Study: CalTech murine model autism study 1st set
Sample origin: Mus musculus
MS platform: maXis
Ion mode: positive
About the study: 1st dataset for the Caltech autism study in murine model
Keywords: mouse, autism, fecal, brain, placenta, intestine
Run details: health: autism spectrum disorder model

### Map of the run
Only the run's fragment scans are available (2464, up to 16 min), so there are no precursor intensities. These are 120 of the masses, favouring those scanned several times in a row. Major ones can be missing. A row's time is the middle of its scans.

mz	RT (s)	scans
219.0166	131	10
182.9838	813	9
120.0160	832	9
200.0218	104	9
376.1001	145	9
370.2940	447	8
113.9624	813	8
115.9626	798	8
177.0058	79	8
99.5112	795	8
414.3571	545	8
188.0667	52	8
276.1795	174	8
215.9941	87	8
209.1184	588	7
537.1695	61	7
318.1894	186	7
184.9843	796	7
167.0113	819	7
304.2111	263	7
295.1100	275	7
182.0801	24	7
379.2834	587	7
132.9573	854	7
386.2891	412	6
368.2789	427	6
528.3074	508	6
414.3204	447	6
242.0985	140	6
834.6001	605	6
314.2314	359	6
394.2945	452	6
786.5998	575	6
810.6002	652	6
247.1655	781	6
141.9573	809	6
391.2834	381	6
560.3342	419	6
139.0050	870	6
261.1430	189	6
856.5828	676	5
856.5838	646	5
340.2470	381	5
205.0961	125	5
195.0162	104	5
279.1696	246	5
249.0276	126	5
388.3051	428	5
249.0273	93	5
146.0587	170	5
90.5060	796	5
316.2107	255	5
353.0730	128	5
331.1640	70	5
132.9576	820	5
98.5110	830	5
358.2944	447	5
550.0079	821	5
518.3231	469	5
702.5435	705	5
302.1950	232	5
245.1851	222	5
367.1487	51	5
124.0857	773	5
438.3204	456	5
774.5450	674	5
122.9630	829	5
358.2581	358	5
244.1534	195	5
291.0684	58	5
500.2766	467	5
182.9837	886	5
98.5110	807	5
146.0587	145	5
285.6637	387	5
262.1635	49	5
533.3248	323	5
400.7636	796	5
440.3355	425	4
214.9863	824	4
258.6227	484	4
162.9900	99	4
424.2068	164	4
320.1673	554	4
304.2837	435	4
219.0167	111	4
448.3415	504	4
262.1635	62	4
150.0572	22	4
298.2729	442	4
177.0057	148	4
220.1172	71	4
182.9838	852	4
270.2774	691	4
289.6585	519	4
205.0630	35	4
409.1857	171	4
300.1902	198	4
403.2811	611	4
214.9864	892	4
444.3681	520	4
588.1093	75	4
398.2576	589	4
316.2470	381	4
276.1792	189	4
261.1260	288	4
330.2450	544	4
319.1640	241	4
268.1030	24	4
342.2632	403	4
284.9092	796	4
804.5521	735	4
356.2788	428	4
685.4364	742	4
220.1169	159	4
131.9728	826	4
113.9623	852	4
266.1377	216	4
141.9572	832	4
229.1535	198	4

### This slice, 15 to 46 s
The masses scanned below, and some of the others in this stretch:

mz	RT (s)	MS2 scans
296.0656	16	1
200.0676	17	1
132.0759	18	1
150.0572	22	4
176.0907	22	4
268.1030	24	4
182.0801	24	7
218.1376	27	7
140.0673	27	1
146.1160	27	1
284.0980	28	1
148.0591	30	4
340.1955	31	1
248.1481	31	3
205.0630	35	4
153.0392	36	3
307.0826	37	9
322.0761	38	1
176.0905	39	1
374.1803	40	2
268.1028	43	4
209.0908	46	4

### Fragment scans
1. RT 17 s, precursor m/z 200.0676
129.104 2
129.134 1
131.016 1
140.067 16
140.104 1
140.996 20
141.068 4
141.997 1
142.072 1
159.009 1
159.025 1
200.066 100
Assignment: Best ion formula, uncertain: C7H15KNO3+. This ion alone may not settle the call.

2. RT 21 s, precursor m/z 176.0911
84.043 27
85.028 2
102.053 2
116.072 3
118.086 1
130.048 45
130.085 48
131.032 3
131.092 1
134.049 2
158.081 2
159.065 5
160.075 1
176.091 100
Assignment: [M+H]+ of C7H13NO4, probably Poly(gamma-ethyl L-glutamate), CCOC(=O)CCC(N)C(=O)O. Likely class: Carboxylic acids and derivatives.
Possible structures for C7H13NO4 [M+H]+ (probability): Poly(gamma-ethyl L-glutamate), CCOC(=O)CCC(N)C(=O)O 75%; something else 25%

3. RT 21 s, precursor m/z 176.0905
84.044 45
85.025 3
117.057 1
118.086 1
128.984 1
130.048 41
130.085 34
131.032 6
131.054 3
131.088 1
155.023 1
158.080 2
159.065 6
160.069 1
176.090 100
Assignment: [M+H]+ of C7H13NO4, probably Poly(gamma-ethyl L-glutamate), CCOC(=O)CCC(N)C(=O)O. Likely class: Carboxylic acids and derivatives.
Possible structures for C7H13NO4 [M+H]+ (probability): Poly(gamma-ethyl L-glutamate), CCOC(=O)CCC(N)C(=O)O 76%; something else 24%

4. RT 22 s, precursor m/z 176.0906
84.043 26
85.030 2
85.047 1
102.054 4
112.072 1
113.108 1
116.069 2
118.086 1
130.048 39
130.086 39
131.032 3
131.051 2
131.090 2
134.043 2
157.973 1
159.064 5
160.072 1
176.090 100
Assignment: [M+H]+ of C7H13NO4, probably Poly(gamma-ethyl L-glutamate), CCOC(=O)CCC(N)C(=O)O. Likely class: Carboxylic acids and derivatives.
Possible structures for C7H13NO4 [M+H]+ (probability): Poly(gamma-ethyl L-glutamate), CCOC(=O)CCC(N)C(=O)O 75%; something else 25%

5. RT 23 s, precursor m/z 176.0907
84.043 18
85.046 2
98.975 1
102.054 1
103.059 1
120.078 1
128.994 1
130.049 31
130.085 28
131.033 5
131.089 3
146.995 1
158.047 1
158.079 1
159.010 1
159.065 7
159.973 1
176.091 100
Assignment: [M+H]+ of C7H13NO4, probably Poly(gamma-ethyl L-glutamate), CCOC(=O)CCC(N)C(=O)O. Likely class: Carboxylic acids and derivatives.
Possible structures for C7H13NO4 [M+H]+ (probability): Poly(gamma-ethyl L-glutamate), CCOC(=O)CCC(N)C(=O)O 74%; something else 26%

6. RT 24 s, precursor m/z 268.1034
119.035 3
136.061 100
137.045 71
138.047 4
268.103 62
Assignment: [M+H]+ of C10H13N5O4, probably Adenosine, Nc1ncnc2c1ncn2C1OC(CO)C(O)C1O. Likely class: Purine nucleosides.
Possible structures for C10H13N5O4 [M+H]+ (probability): Adenosine, Nc1ncnc2c1ncn2C1OC(CO)C(O)C1O 81%; something else 19%

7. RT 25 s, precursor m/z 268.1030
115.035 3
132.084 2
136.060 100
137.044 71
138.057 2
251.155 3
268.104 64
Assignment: [M+H]+ of C10H13N5O4, probably Adenosine, Nc1ncnc2c1ncn2C1OC(CO)C(O)C1O. Likely class: Purine nucleosides.
Possible structures for C10H13N5O4 [M+H]+ (probability): Adenosine, Nc1ncnc2c1ncn2C1OC(CO)C(O)C1O 80%; something else 20%

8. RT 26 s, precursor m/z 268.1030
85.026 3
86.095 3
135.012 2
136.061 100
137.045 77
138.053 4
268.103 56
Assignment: [M+H]+ of C10H13N5O4, probably Adenosine, Nc1ncnc2c1ncn2C1OC(CO)C(O)C1O. Likely class: Purine nucleosides.
Possible structures for C10H13N5O4 [M+H]+ (probability): Adenosine, Nc1ncnc2c1ncn2C1OC(CO)C(O)C1O 80%; something else 20%

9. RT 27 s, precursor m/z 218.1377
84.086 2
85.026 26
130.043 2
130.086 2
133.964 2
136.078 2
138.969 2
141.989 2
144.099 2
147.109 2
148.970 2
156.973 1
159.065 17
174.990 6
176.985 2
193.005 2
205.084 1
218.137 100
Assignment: Ion formula C10H20NO4+; adduct and structure open.

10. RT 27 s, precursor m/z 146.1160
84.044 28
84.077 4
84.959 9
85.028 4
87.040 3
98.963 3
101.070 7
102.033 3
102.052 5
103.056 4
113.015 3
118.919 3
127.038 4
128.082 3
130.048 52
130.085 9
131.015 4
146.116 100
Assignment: Best ion formula, uncertain: C7H16NO2+. A better scan would help confirm this.

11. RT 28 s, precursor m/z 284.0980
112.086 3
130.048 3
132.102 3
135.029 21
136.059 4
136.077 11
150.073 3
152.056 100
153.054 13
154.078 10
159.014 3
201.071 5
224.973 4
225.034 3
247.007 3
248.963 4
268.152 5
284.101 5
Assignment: [M+H]+ of C10H13N5O5; a weak lead is Guanosine, Nc1nc2c(ncn2C2OC(CO)C(O)C2O)c(=O)[nH]1 or something close to it. Likely class: Purine nucleosides.
Possible structures for C10H13N5O5 [M+H]+ (probability): Guanosine, Nc1nc2c(ncn2C2OC(CO)C(O)C2O)c(=O)[nH]1 12%; Crotonoside, Nc1nc(O)nc2c1ncn2C1OC(CO)C(O)C1O 5%; something else 83%

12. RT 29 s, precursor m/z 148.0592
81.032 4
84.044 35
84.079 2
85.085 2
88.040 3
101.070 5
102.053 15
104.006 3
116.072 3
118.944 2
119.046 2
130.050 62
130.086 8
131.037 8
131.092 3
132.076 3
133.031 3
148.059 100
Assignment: [M+H]+ of C5H9NO4, probably glutamic acid, NC(CCC(=O)O)C(=O)O. Likely class: Carboxylic acids and derivatives. A better scan would help confirm this.
Possible structures for C5H9NO4 [M+H]+ (probability): glutamic acid, NC(CCC(=O)O)C(=O)O 87%; something else 13%

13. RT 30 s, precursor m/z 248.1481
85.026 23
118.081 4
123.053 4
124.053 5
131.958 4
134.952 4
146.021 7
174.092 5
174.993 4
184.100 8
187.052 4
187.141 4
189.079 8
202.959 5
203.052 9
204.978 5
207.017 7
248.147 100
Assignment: Best ion formula, uncertain: C11H22NO5+.

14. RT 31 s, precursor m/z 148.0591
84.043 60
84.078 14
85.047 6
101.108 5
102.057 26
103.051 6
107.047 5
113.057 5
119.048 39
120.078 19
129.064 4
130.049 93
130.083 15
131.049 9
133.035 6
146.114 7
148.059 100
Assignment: [M+H]+ of C5H9NO4, probably glutamic acid, NC(CCC(=O)O)C(=O)O. Likely class: Carboxylic acids and derivatives. A better scan would help confirm this.
Possible structures for C5H9NO4 [M+H]+ (probability): glutamic acid, NC(CCC(=O)O)C(=O)O 79%; something else 21%

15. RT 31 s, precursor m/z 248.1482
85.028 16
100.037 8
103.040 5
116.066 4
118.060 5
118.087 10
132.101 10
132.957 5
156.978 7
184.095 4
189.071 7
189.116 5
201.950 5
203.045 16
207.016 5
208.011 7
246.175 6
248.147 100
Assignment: Best ion formula, uncertain: C11H22NO5+. A better scan would help confirm this.

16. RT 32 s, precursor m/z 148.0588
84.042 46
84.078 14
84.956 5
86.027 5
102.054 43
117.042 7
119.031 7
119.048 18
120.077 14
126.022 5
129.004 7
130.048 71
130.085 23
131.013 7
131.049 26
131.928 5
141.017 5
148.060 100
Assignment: Best ion formula, uncertain: C5H10NO4+. A better scan would help confirm this.

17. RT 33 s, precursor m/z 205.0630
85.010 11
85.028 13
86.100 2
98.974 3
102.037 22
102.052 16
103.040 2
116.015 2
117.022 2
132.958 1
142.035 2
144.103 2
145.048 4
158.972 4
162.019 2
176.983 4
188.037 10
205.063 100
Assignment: C7H13N2O3S+; most likely C7H12N2O3S as [M+H]+. No structure assigned. Likely class: Carboxylic acids and derivatives.
Possible structures for C7H12N2O3S [M+H]+ (probability): 2-[(2-methyl-1,3-thiazolidine-4-carbonyl)amino]acetic acid, CC1NC(C(=O)NCC(=O)O)CS1 32%; something else 68%

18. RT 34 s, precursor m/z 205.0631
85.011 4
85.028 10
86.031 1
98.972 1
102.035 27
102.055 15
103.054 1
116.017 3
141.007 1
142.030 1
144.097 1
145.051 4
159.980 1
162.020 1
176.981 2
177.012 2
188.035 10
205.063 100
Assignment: C7H13N2O3S+; most likely C7H12N2O3S as [M+H]+. No structure assigned. Likely class: Carboxylic acids and derivatives.
Possible structures for C7H12N2O3S [M+H]+ (probability): 2-[(2-methyl-1,3-thiazolidine-4-carbonyl)amino]acetic acid, CC1NC(C(=O)NCC(=O)O)CS1 32%; something else 68%

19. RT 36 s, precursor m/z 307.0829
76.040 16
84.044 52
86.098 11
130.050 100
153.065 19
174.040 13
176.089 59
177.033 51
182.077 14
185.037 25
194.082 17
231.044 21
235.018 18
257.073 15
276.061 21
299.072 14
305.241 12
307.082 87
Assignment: Small ions: 84.044 C4H6NO+, 76.040 C2H6NO2+.

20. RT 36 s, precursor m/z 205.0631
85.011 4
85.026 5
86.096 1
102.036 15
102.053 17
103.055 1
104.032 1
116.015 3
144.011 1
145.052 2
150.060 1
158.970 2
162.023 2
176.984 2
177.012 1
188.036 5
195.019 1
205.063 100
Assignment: C7H13N2O3S+; most likely C7H12N2O3S as [M+H]+. No structure assigned. Likely class: Carboxylic acids and derivatives.
Possible structures for C7H12N2O3S [M+H]+ (probability): 2-[(2-methyl-1,3-thiazolidine-4-carbonyl)amino]acetic acid, CC1NC(C(=O)NCC(=O)O)CS1 32%; something else 68%

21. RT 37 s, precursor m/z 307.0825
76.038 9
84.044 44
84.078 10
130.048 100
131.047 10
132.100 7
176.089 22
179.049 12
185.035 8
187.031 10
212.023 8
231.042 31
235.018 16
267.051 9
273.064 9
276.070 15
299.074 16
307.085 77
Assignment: Small ions: 84.044 C4H6NO+, 76.038 C2H6NO2+.

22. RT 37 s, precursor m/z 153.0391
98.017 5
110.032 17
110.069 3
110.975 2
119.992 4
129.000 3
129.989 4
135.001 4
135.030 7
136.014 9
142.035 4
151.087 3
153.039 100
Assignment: C5H5N4O2+; most likely C5H4N4O2 as [M+H]+. No structure assigned.

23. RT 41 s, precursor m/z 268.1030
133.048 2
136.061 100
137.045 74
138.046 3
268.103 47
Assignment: [M+H]+ of C10H13N5O4, probably Adenosine, Nc1ncnc2c1ncn2C1OC(CO)C(O)C1O. Likely class: Purine nucleosides.
Possible structures for C10H13N5O4 [M+H]+ (probability): Adenosine, Nc1ncnc2c1ncn2C1OC(CO)C(O)C1O 82%; something else 18%

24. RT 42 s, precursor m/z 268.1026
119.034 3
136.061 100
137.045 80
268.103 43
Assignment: [M+H]+ of C10H13N5O4, probably Adenosine, Nc1ncnc2c1ncn2C1OC(CO)C(O)C1O. Likely class: Purine nucleosides.
Possible structures for C10H13N5O4 [M+H]+ (probability): Adenosine, Nc1ncnc2c1ncn2C1OC(CO)C(O)C1O 82%; something else 18%

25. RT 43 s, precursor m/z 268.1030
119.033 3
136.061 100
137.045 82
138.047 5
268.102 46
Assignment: [M+H]+ of C10H13N5O4, probably Adenosine, Nc1ncnc2c1ncn2C1OC(CO)C(O)C1O. Likely class: Purine nucleosides.
Possible structures for C10H13N5O4 [M+H]+ (probability): Adenosine, Nc1ncnc2c1ncn2C1OC(CO)C(O)C1O 82%; something else 18%

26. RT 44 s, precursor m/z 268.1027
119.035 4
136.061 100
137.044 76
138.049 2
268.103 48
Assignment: [M+H]+ of C10H13N5O4, probably Adenosine, Nc1ncnc2c1ncn2C1OC(CO)C(O)C1O. Likely class: Purine nucleosides.
Possible structures for C10H13N5O4 [M+H]+ (probability): Adenosine, Nc1ncnc2c1ncn2C1OC(CO)C(O)C1O 82%; something else 18%

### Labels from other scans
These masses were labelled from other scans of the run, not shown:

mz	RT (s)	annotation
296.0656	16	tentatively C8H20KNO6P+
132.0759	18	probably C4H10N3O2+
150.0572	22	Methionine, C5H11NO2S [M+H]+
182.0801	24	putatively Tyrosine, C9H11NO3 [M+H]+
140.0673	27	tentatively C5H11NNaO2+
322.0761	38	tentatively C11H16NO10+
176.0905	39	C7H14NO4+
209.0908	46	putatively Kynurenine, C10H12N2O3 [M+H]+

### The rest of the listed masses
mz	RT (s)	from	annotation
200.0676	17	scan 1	tentatively C7H15KNO3+
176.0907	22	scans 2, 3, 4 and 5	likely Poly(gamma-ethyl L-glutamate), C7H13NO4 [M+H]+
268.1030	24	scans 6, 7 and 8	likely Adenosine, C10H13N5O4 [M+H]+
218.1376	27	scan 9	probably C10H20NO4+
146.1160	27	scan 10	tentatively C7H16NO2+
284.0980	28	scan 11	tentatively Guanosine or an isomer, C10H13N5O5 [M+H]+
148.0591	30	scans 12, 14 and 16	likely glutamic acid, C5H9NO4 [M+H]+
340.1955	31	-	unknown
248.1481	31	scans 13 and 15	tentatively C11H22NO5+
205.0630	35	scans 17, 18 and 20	probably C7H12N2O3S [M+H]+
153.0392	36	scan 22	probably C5H4N4O2 [M+H]+
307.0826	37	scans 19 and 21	unknown
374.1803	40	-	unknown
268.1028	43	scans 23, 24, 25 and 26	likely Adenosine, C10H13N5O4 [M+H]+